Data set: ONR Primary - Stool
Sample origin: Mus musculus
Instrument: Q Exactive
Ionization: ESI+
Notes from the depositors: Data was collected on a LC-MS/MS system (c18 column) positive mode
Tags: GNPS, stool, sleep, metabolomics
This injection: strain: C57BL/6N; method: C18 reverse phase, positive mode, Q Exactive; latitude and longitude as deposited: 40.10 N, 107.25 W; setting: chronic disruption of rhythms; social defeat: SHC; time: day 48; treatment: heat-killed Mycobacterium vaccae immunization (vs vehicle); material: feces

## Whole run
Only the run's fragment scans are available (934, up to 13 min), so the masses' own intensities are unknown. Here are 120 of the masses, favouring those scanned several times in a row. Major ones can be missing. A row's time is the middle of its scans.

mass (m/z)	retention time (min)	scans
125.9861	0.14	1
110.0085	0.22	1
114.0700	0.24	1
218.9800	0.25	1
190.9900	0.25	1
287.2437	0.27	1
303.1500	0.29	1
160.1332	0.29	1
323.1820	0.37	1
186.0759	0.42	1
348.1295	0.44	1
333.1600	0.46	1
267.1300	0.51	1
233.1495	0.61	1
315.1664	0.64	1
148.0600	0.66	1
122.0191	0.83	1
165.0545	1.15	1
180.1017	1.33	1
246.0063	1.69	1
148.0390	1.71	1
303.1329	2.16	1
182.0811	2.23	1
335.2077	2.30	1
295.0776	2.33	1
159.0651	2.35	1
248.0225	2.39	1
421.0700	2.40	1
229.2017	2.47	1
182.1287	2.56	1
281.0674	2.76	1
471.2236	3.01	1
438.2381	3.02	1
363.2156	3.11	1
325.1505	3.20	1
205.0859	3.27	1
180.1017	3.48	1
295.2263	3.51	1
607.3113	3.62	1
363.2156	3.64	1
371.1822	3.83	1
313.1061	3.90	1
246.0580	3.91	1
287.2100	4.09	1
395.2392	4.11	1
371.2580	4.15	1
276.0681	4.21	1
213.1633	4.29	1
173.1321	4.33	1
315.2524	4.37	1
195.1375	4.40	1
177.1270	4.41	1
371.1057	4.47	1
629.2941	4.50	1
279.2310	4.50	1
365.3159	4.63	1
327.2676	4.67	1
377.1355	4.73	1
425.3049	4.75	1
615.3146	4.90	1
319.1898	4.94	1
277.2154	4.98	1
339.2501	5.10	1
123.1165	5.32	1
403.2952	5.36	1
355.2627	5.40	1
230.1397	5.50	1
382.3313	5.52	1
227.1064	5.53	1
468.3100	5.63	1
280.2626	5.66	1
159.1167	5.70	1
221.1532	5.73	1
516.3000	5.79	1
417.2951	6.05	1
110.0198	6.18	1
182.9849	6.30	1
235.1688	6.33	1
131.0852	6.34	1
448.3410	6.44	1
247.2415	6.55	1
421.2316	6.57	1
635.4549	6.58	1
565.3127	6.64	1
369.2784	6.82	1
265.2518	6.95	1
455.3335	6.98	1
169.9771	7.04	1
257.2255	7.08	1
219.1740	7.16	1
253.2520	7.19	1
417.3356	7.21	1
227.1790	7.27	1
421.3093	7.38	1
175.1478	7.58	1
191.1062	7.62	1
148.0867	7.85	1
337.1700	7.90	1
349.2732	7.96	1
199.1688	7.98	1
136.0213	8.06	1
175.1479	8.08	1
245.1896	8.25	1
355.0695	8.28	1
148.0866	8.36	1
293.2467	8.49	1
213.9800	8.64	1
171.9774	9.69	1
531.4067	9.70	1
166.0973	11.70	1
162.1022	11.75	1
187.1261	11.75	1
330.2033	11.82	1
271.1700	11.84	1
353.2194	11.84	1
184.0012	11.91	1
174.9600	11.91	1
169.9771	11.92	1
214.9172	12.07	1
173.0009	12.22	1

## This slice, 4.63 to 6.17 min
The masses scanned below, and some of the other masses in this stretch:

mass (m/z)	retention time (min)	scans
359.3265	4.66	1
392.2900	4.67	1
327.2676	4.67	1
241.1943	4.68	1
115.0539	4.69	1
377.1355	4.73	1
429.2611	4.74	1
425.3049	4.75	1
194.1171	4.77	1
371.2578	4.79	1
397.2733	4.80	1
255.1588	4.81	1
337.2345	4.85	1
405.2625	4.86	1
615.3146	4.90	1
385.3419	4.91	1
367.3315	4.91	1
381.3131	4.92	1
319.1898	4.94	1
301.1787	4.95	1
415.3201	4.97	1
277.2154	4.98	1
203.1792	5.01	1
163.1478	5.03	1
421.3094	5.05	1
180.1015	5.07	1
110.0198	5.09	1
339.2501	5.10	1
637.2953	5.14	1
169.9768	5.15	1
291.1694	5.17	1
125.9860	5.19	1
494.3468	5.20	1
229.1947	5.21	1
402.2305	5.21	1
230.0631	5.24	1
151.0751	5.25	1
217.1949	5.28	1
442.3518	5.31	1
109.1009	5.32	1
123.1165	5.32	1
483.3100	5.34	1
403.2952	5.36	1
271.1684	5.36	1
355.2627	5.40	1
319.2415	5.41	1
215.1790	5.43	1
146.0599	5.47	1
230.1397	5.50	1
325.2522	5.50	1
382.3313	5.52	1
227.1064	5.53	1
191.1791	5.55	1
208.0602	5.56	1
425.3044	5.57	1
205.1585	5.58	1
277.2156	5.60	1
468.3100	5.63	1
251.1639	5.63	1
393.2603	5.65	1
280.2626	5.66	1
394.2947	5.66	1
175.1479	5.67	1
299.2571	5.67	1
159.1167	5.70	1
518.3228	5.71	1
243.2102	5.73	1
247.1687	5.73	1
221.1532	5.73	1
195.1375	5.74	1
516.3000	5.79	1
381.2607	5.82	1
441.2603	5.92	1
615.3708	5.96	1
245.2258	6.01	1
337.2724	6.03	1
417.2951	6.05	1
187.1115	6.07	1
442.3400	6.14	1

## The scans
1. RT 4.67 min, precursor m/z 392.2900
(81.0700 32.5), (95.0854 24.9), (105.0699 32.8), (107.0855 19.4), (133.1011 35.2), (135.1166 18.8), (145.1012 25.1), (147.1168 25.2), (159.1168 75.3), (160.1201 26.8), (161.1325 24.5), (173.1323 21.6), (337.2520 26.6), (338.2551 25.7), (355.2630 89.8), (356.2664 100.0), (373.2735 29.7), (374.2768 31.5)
Fragments with one fitting formula: 173.1323 C13H17+, 161.1325 C12H17+, 159.1168 C12H15+, 147.1168 C11H15+, 145.1012 C11H13+, 135.1166 C10H15+, 133.1011 C10H13+, 107.0855 C8H11+, 105.0699 C8H9+, 95.0854 C7H11+, 81.0700 C6H9+.

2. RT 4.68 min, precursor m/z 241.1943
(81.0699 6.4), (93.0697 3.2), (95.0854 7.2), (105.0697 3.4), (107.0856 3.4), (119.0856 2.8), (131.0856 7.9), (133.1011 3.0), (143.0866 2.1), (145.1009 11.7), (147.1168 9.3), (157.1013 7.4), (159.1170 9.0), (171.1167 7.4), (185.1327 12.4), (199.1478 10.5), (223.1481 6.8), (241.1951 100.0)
Ion C18H25+, likely [M+H-2H2O]+ of C18H28O2; structure open. Estimated probability 0.79.
Annotated peaks: 81.0699: C6H9+; 93.0697: C7H9+; 95.0854: C7H11+; 105.0697: C8H9+; 107.0856: C8H11+; 119.0856: C9H11+; 131.0856: C10H11+; 133.1011: C10H13+; 145.1009: C11H13+; 147.1168: C11H15+; 157.1013: C12H13+; 159.1170: C12H15+; 171.1167: C13H15+; 185.1327: C14H17+; 199.1478: C15H19+; 241.1951: C18H25+ (precursor)
Structure candidates, most likely first: 19 norandrosterone, CC12CCC3C4CCC(O)CC4CCC3C1CCC2=O as [M+H-2H2O]+: 0.25; CC1=C2CCC3C4=C(CCC3C2CC1)CC(O)CC4 as [M+H-H2O]+: 0.08; CC12CCC3C4=C(CCCC4)CCC3C1CCC2=O as [M+H-H2O]+: 0.03; not listed: 0.64

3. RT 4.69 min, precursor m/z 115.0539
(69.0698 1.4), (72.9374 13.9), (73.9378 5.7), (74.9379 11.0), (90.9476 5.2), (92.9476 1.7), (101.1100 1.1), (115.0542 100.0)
Ion formula probably C9H7+. Possibly formed in the source.

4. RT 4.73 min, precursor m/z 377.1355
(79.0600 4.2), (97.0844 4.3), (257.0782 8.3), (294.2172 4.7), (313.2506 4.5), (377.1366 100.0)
Ion formula probably C21H22NaO5+.

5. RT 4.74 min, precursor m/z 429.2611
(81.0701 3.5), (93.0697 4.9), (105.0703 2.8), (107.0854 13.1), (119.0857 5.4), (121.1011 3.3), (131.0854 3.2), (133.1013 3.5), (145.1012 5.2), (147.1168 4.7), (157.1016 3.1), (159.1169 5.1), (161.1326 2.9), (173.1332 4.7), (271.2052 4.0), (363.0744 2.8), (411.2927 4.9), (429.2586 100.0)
Ion C24H38NaO5+, likely [M+Na]+ of C24H38O5; structure open. A better scan would help confirm this. Estimated probability 0.82.
Annotated peaks: 81.0701: C6H9+; 93.0697: C7H9+; 105.0703: C8H9+; 107.0854: C8H11+; 119.0857: C9H11+; 121.1011: C9H13+; 131.0854: C10H11+; 133.1013: C10H13+; 145.1012: C11H13+; 147.1168: C11H15+; 157.1016: C12H13+; 159.1169: C12H15+; 161.1326: C12H17+; 173.1332: C13H17+; 271.2052: C19H27O+; 429.2586: C24H38NaO5+ (precursor)
Structure candidates for C24H38O5 [M+Na]+, most likely first: 3-Dehydrocholic acid, CC(CCC(=O)O)C1CCC2C3C(O)CC4CC(=O)CCC4(C)C3CC(O)C12C: 0.11; Alfaprostol, COC(=O)CCCC=CCC1C(O)CC(O)C1C#CC(O)CCC1CCCCC1: 0.09; 3alpha,6beta,7beta-Trihydroxy-5beta-chol-22-en-24-oic Acid, CC(C=CC(=O)O)C1CCC2C3C(O)C(O)C4CC(O)CCC4(C)C3CCC12C: 0.04; not listed: 0.76

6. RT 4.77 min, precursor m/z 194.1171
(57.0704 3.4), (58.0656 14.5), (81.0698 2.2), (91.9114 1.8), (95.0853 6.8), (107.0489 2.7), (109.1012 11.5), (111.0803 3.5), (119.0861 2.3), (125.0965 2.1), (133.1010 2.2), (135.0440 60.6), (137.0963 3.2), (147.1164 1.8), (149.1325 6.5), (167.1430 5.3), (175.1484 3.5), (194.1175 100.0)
Tentatively (4-carboxyphenyl)methyl-trimethylazanium, C[N+](C)(C)Cc1ccc(C(=O)O)cc1 or a related isomer (C11H16NO2, [M]+). Estimated probability 0.51.
Annotated peaks: 57.0704: C4H9+; 58.0656: C3H8N+; 95.0853: C7H11+; 107.0489: C7H7O+; 109.1012: C8H13+; 111.0803: C7H11O+; 135.0440: C8H7O2+; 137.0963: C9H13O+; 194.1175: C11H16NO2+ (precursor)
Structure candidates for C11H16NO2 [M]+, most likely first: (4-carboxyphenyl)methyl-trimethylazanium, C[N+](C)(C)Cc1ccc(C(=O)O)cc1: 0.40; not listed: 0.60

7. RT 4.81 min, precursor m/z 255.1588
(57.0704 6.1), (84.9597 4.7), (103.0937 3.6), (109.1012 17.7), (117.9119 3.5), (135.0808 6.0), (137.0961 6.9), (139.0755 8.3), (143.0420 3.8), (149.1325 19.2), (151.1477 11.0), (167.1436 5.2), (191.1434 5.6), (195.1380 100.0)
Ion C14H23O4+, likely [M+H]+ of C14H22O4; structure open. Estimated probability 0.89.
Annotated peaks: 57.0704: C4H9+; 109.1012: C8H13+; 135.0808: C9H11O+; 137.0961: C9H13O+; 139.0755: C8H11O2+; 149.1325: C11H17+; 151.1477: C11H19+; 167.1436: C11H19O+; 191.1434: C13H19O+; 195.1380: C12H19O2+

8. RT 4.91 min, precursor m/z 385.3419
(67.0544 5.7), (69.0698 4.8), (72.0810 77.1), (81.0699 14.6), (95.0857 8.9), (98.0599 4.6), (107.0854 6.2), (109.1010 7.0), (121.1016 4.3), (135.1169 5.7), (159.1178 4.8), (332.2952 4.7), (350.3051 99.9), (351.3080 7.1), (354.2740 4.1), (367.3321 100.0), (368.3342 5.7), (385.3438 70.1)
Ion C22H45N2O3+, likely [M+H]+ of C22H44N2O3; structure open. Estimated probability 0.97.
Annotated peaks: 67.0544: C5H7+; 69.0698: C5H9+; 72.0810: C4H10N+; 81.0699: C6H9+; 95.0857: C7H11+; 98.0599: C5H8NO+; 107.0854: C8H11+; 109.1010: C8H13+; 121.1016: C9H13+; 135.1169: C10H15+; 332.2952: C22H38NO+; 350.3051: C22H40NO2+; 367.3321: C22H43N2O2+; 385.3438: C22H45N2O3+ (precursor)

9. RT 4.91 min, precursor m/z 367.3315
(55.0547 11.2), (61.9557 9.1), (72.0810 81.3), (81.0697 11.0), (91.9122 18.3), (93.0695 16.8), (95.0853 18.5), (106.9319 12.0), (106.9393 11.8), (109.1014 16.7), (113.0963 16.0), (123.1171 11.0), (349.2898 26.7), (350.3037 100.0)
Elutes with scan 8, and the two masses fit one molecule, C22H44N2O3, as [M+H]+ there and [M+H-H2O]+ here. The ion is then C22H43N2O2+.
Annotated peaks: 55.0547: C4H7+; 72.0810: C4H10N+; 81.0697: C6H9+; 93.0695: C7H9+; 95.0853: C7H11+; 109.1014: C8H13+; 113.0963: C7H13O+; 123.1171: C9H15+; 350.3037: C22H40NO2+

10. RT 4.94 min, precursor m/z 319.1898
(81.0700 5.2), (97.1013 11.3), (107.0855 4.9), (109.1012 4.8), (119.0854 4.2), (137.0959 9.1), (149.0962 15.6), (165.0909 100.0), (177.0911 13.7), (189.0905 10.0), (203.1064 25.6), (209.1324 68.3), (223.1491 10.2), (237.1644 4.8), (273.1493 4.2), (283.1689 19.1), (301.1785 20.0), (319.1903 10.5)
Ion formula C19H27O4+; adduct and structure open. Estimated probability 1.00.
Annotated peaks: 81.0700: C6H9+; 97.1013: C7H13+; 107.0855: C8H11+; 109.1012: C8H13+; 119.0854: C9H11+; 137.0959: C9H13O+; 149.0962: C10H13O+; 165.0909: C10H13O2+; 177.0911: C11H13O2+; 189.0905: C12H13O2+; 203.1064: C13H15O2+; 209.1324: C16H17+; 237.1644: C18H21+; 273.1493: C17H21O3+; 283.1689: C19H23O2+; 301.1785: C19H25O3+; 319.1903: C19H27O4+ (precursor)

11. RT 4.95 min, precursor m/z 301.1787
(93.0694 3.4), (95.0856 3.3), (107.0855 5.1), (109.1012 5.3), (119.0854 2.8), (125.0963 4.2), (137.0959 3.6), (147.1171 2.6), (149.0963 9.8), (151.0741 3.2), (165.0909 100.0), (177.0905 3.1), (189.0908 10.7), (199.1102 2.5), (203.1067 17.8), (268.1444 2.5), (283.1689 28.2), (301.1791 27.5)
Ion formula C19H25O3+; adduct and structure open. Estimated probability 0.96.
Annotated peaks: 107.0855: C8H11+; 109.1012: C8H13+; 125.0963: C8H13O+; 149.0963: C10H13O+; 165.0909: C10H13O2+; 189.0908: C12H13O2+; 203.1067: C13H15O2+; 283.1689: C19H23O2+; 301.1791: C19H25O3+ (precursor)

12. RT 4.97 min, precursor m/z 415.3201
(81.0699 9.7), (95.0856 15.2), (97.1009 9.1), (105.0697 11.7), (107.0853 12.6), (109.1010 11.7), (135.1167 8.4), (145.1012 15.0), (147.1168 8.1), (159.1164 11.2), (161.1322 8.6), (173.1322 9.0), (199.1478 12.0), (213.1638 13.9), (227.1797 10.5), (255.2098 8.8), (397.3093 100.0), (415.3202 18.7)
Ion formula C27H43O3+; adduct and structure open. Estimated probability 1.00. Class: Steroids and steroid derivatives.
Annotated peaks: 81.0699: C6H9+; 95.0856: C7H11+; 97.1009: C7H13+; 105.0697: C8H9+; 107.0853: C8H11+; 109.1010: C8H13+; 135.1167: C10H15+; 145.1012: C11H13+; 147.1168: C11H15+; 159.1164: C12H15+; 161.1322: C12H17+; 173.1322: C13H17+; 199.1478: C15H19+; 213.1638: C16H21+; 227.1797: C17H23+; 255.2098: C19H27+; 397.3093: C27H41O2+; 415.3202: C27H43O3+ (precursor)

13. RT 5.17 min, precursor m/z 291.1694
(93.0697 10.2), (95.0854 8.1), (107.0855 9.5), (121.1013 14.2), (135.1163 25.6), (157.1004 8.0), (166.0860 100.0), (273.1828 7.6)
Ion C16H23N2O3+, likely [M+H]+ of C16H22N2O3; structure open. Estimated probability 0.72.
Annotated peaks: 93.0697: C7H9+; 95.0854: C7H11+; 107.0855: C8H11+; 121.1013: C9H13+; 135.1163: C10H15+; 157.1004: C12H13+; 166.0860: C9H12NO2+

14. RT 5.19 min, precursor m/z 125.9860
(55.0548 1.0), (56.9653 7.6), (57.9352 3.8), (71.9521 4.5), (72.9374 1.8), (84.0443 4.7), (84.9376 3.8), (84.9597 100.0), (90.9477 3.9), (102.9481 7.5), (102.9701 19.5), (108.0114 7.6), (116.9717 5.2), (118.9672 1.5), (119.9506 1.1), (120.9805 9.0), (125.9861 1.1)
Reads as inorganic or metal-containing ion. Estimated probability 0.80.

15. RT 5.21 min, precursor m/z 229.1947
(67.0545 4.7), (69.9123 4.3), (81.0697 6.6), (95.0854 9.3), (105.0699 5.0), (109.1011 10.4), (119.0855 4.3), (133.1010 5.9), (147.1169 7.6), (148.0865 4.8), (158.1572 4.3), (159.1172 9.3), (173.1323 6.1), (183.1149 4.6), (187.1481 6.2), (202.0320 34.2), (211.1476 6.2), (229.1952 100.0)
Ion formula probably C17H25+. Estimated probability 0.81.
Annotated peaks: 67.0545: C5H7+; 81.0697: C6H9+; 95.0854: C7H11+; 105.0699: C8H9+; 109.1011: C8H13+; 119.0855: C9H11+; 133.1010: C10H13+; 147.1169: C11H15+; 159.1172: C12H15+; 173.1323: C13H17+; 187.1481: C14H19+; 229.1952: C17H25+ (precursor)
Structure candidates for C17H24 [M+H]+, most likely first: CC1CC2C3C45CCC36C4CC(C5)C2(C)C6C1: 0.10; C=C1CC2(C)C1CC1C3CCC(=C)C3(C)CC12: 0.03; not listed: 0.87

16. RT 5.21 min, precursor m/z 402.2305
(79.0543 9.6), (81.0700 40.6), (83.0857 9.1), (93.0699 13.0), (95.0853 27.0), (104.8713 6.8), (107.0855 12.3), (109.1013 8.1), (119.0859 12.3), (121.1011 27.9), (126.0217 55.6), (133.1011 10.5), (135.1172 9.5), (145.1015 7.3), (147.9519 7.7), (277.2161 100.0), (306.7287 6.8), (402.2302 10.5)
Tentatively the lipid FA 18:3;O amide of taurine (C20H35NO5S, [M+H]+). Estimated probability 0.59.
Annotated peaks: 79.0543: C6H7+; 81.0700: C6H9+; 83.0857: C6H11+; 93.0699: C7H9+; 95.0853: C7H11+; 107.0855: C8H11+; 109.1013: C8H13+; 119.0859: C9H11+; 121.1011: C9H13+; 126.0217: C2H8NO3S+; 133.1011: C10H13+; 135.1172: C10H15+; 145.1015: C11H13+; 277.2161: C18H29O2+; 402.2302: C20H36NO5S+ (precursor)

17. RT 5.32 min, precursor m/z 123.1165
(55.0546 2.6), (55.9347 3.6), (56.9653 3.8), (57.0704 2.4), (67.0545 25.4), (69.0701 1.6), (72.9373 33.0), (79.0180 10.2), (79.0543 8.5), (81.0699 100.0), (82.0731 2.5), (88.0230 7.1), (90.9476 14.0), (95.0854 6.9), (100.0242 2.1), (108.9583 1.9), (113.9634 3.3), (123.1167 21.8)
Ion formula C9H15+; adduct and structure open. Estimated probability 1.00.
Annotated peaks: 67.0545: C5H7+; 79.0543: C6H7+; 81.0699: C6H9+; 95.0854: C7H11+; 123.1167: C9H15+ (precursor)

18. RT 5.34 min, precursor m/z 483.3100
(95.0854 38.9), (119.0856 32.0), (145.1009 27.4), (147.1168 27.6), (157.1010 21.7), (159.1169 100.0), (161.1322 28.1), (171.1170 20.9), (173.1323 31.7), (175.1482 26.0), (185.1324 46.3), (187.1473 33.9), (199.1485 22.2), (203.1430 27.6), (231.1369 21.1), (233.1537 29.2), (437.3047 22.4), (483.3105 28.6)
Ion formula C30H43O5+; adduct and structure open. Estimated probability 0.99.
Annotated peaks: 95.0854: C7H11+; 119.0856: C9H11+; 145.1009: C11H13+; 147.1168: C11H15+; 157.1010: C12H13+; 159.1169: C12H15+; 161.1322: C12H17+; 171.1170: C13H15+; 173.1323: C13H17+; 175.1482: C13H19+; 185.1324: C14H17+; 187.1473: C14H19+; 199.1485: C15H19+; 203.1430: C14H19O+; 231.1369: C15H19O2+; 233.1537: C15H21O2+; 437.3047: C29H41O3+; 483.3105: C30H43O5+ (precursor)

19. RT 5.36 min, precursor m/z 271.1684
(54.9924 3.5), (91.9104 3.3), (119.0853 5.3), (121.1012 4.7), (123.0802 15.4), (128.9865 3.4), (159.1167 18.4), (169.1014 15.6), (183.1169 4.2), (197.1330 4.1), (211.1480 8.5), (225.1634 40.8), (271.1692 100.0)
Ion formula C18H23O2+; adduct and structure open. Estimated probability 0.98.
Annotated peaks: 119.0853: C9H11+; 121.1012: C9H13+; 123.0802: C8H11O+; 159.1167: C12H15+; 169.1014: C13H13+; 183.1169: C14H15+; 197.1330: C15H17+; 211.1480: C16H19+; 225.1634: C17H21+; 271.1692: C18H23O2+ (precursor)

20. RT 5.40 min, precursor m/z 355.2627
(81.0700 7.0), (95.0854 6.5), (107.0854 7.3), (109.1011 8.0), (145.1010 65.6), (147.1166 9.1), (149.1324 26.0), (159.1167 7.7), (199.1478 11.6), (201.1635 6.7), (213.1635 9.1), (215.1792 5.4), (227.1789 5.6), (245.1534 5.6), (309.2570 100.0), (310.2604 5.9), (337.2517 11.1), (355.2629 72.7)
Ion formula C24H35O2+; adduct and structure open. Estimated probability 1.00. Class: Steroids and steroid derivatives.
Annotated peaks: 81.0700: C6H9+; 95.0854: C7H11+; 107.0854: C8H11+; 109.1011: C8H13+; 145.1010: C11H13+; 147.1166: C11H15+; 149.1324: C11H17+; 159.1167: C12H15+; 199.1478: C15H19+; 201.1635: C15H21+; 213.1635: C16H21+; 215.1792: C16H23+; 227.1789: C17H23+; 245.1534: C16H21O2+; 309.2570: C23H33+; 337.2517: C24H33O+; 355.2629: C24H35O2+ (precursor)

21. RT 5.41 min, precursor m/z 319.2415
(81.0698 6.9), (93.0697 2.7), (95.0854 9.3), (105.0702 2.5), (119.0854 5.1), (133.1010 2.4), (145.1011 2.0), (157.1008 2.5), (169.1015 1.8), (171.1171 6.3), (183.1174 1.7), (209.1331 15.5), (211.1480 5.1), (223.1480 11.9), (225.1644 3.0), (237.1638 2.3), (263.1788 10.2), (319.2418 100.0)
Ion formula C24H31+; adduct and structure open. Estimated probability 0.90.
Annotated peaks: 81.0698: C6H9+; 93.0697: C7H9+; 95.0854: C7H11+; 105.0702: C8H9+; 119.0854: C9H11+; 133.1010: C10H13+; 145.1011: C11H13+; 157.1008: C12H13+; 169.1015: C13H13+; 171.1171: C13H15+; 183.1174: C14H15+; 209.1331: C16H17+; 211.1480: C16H19+; 223.1480: C17H19+; 225.1644: C17H21+; 237.1638: C18H21+; 263.1788: C20H23+; 319.2418: C24H31+ (precursor)

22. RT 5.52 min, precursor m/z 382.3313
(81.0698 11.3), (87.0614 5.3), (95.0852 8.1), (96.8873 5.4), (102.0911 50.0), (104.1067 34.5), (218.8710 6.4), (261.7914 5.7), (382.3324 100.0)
Ion formula C23H44NO3+; adduct and structure open. Estimated probability 1.00.
Annotated peaks: 81.0698: C6H9+; 95.0852: C7H11+; 102.0911: C5H12NO+; 104.1067: C5H14NO+; 382.3324: C23H44NO3+ (precursor)

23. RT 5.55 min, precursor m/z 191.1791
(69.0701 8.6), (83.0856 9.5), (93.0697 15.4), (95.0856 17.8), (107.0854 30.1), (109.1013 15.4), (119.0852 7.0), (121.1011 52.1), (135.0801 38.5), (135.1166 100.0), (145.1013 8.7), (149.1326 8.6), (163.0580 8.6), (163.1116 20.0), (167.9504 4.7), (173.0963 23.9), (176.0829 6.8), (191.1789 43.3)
Ion formula C14H23+; adduct and structure open. Estimated probability 1.00.
Annotated peaks: 69.0701: C5H9+; 83.0856: C6H11+; 93.0697: C7H9+; 95.0856: C7H11+; 107.0854: C8H11+; 109.1013: C8H13+; 119.0852: C9H11+; 121.1011: C9H13+; 135.1166: C10H15+; 149.1326: C11H17+; 191.1789: C14H23+ (precursor)
Structure candidates for C14H24O [M+H-H2O]+, most likely first: C=C(C)CC1(O)C2(C)CCC(C2)C1(C)C: 0.08; 2-methyl-4-(2,6,6-trimethylcyclohexen-1-yl)but-3-en-2-ol, CC1=C(C=CC(C)(C)O)C(C)(C)CCC1: 0.06; 3,7-dimethyldodeca-1,6,10-trien-3-ol, C=CC(C)(O)CCC=C(C)CCC=CC: 0.03; not listed: 0.83

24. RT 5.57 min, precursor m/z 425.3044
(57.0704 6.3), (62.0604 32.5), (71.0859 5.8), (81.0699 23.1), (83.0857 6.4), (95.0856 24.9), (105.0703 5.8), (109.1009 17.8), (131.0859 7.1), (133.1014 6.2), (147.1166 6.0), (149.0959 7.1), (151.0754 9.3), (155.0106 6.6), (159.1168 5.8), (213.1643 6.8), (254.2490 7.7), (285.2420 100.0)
Ion formula probably C28H41O3+. Estimated probability 0.54.
Annotated peaks: 57.0704: C4H9+; 71.0859: C5H11+; 81.0699: C6H9+; 83.0857: C6H11+; 95.0856: C7H11+; 105.0703: C8H9+; 109.1009: C8H13+; 131.0859: C10H11+; 133.1014: C10H13+; 147.1166: C11H15+; 149.0959: C10H13O+; 151.0754: C9H11O2+; 159.1168: C12H15+; 213.1643: C16H21+; 285.2420: C17H33O3+

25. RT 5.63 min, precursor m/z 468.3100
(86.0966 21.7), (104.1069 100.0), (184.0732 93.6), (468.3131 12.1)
Ion formula C22H47NO7P+; adduct and structure open. Estimated probability 1.00. Class: Glycerophospholipids.
Annotated peaks: 86.0966: C5H12N+; 104.1069: C5H14NO+; 184.0732: C5H15NO4P+; 468.3131: C22H47NO7P+ (precursor)

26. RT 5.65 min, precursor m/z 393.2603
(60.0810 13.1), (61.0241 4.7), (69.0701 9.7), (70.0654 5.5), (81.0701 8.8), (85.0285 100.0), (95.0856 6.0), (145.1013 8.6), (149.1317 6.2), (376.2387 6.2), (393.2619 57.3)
Fragments with one fitting formula: 149.1317 C11H17+, 145.1013 C11H13+, 95.0856 C7H11+, 85.0285 C4H5O2+, 81.0701 C6H9+, 70.0654 C4H8N+, 69.0701 C5H9+, 60.0810 C3H10N+.

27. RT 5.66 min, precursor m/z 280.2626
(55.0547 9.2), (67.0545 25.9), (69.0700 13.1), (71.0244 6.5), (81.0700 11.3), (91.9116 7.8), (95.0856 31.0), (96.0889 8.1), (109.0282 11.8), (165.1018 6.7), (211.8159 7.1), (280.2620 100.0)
Ion formula C18H34NO+; adduct and structure open. Estimated probability 1.00.
Annotated peaks: 55.0547: C4H7+; 67.0545: C5H7+; 69.0700: C5H9+; 81.0700: C6H9+; 95.0856: C7H11+; 280.2620: C18H34NO+ (precursor)

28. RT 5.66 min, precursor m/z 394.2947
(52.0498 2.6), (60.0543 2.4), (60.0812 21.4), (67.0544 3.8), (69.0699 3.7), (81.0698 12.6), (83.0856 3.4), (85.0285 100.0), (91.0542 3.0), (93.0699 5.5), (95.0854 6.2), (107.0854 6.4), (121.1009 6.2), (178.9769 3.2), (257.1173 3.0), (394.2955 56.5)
Ion formula C23H40NO4+; adduct and structure open. Estimated probability 1.00.
Annotated peaks: 60.0812: C3H10N+; 81.0698: C6H9+; 85.0285: C4H5O2+; 93.0699: C7H9+; 95.0854: C7H11+; 107.0854: C8H11+; 121.1009: C9H13+; 394.2955: C23H40NO4+ (precursor)

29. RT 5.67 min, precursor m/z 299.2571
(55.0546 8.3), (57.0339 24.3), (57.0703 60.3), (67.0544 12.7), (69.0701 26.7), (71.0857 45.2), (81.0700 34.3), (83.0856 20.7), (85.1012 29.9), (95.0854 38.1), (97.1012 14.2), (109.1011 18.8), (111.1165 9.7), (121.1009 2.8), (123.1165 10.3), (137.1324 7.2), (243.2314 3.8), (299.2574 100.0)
Ion formula C18H35O3+; adduct and structure open. Estimated probability 1.00.
Annotated peaks: 55.0546: C4H7+; 57.0339: C3H5O+; 57.0703: C4H9+; 67.0544: C5H7+; 69.0701: C5H9+; 71.0857: C5H11+; 81.0700: C6H9+; 83.0856: C6H11+; 85.1012: C6H13+; 95.0854: C7H11+; 97.1012: C7H13+; 109.1011: C8H13+; 111.1165: C8H15+; 121.1009: C9H13+; 123.1165: C9H15+; 137.1324: C10H17+; 243.2314: C15H31O2+; 299.2574: C18H35O3+ (precursor)

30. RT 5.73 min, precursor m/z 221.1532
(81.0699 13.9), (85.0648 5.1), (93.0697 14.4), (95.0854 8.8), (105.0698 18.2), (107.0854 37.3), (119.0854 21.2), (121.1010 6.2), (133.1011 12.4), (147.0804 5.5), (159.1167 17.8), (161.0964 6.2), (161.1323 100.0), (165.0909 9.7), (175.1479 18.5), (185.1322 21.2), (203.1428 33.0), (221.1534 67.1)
Level 3: related to the [M+H-H2O]+ ion of Walleminone, C=C1CC(O)C(O)C(C)C(=O)CC2C1CC2(C)C, with -CH2 (-14.0157 Da). That gives C14H21O2+. The formula is firmer than the structure.
Annotated peaks: 81.0699: C6H9+; 93.0697: C7H9+; 95.0854: C7H11+; 105.0698: C8H9+; 107.0854: C8H11+; 119.0854: C9H11+; 121.1010: C9H13+; 133.1011: C10H13+; 147.0804: C10H11O+; 159.1167: C12H15+; 161.0964: C11H13O+; 161.1323: C12H17+; 165.0909: C10H13O2+; 175.1479: C13H19+; 185.1322: C14H17+; 203.1428: C14H19O+; 221.1534: C14H21O2+ (precursor)

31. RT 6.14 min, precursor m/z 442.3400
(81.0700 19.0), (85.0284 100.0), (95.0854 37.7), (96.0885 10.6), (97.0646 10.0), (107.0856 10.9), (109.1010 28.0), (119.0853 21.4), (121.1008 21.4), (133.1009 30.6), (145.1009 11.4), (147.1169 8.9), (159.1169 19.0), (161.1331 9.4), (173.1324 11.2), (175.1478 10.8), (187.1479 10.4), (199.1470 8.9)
Ion formula probably C29H45O3+. The selected precursor is its M+1 isotope peak. Estimated probability 0.61.

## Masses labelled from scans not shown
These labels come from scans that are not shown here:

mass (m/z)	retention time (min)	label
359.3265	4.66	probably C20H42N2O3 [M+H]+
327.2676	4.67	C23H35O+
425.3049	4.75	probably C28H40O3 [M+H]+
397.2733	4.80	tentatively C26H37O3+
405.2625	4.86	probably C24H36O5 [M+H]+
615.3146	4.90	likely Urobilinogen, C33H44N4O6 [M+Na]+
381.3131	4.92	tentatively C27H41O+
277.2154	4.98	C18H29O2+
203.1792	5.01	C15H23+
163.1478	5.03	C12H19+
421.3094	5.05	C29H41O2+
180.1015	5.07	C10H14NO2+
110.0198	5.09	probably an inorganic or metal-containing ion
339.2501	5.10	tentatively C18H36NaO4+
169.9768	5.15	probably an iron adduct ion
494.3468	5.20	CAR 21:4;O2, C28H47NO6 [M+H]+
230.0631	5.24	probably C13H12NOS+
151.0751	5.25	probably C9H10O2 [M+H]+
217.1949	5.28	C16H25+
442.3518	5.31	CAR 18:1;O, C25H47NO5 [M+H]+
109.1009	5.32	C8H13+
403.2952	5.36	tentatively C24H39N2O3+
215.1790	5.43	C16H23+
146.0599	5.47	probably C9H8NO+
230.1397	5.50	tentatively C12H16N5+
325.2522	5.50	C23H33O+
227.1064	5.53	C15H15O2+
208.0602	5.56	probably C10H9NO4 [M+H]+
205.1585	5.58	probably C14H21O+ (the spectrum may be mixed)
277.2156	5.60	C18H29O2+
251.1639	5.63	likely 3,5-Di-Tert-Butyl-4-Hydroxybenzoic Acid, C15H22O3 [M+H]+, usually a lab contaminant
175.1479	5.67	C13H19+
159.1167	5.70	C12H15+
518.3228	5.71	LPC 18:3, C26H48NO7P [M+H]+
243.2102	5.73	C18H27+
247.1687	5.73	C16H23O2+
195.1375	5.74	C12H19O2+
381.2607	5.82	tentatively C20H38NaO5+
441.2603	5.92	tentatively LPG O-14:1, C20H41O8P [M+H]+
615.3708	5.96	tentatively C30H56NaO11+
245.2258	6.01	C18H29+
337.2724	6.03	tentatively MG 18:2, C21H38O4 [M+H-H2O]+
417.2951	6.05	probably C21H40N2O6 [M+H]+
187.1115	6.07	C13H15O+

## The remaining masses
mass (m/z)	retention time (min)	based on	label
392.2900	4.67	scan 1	unknown
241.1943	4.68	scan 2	probably C18H28O2 [M+H-2H2O]+
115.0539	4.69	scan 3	tentatively C9H7+
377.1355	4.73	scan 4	tentatively C21H22NaO5+
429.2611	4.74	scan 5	probably C24H38O5 [M+Na]+
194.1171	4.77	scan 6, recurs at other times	tentatively (4-carboxyphenyl)methyl-trimethylazanium or an isomer, C11H16NO2 [M]+, usually a lab contaminant (perhaps background, or a peak's tail)
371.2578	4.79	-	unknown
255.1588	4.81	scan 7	probably C14H22O4 [M+H]+
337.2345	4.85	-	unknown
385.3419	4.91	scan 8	probably C22H44N2O3 [M+H]+
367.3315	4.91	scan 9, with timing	probably [M+H-H2O]+ of the molecule that gives 385.3419 (C22H44N2O3)
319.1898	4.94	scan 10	C19H27O4+
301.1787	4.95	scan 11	C19H25O3+
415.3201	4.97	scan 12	C27H43O3+
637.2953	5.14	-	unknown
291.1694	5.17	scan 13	probably C16H22N2O3 [M+H]+
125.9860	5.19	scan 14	probably an inorganic or metal-containing ion
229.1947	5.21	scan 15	tentatively C17H25+
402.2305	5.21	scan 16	tentatively FA 18:3;O amide of taurine, C20H35NO5S [M+H]+
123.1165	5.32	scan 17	C9H15+
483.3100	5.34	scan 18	C30H43O5+
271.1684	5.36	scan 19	C18H23O2+
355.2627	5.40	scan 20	C24H35O2+
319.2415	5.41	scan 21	C24H31+
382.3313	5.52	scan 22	C23H44NO3+
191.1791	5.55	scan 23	C14H23+
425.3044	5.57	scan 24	tentatively C28H41O3+
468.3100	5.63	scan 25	C22H47NO7P+
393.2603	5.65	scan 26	unknown
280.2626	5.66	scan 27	C18H34NO+
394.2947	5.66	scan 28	C23H40NO4+
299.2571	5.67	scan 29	C18H35O3+
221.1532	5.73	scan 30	C14H21O2+
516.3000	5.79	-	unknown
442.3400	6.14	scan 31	perhaps an isotope peak of C29H45O3+

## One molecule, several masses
- At 4.91 min, 2 masses probably come from one molecule, C22H44N2O3: 385.3419 [M+H]+ and 367.3315 [M+H-H2O]+.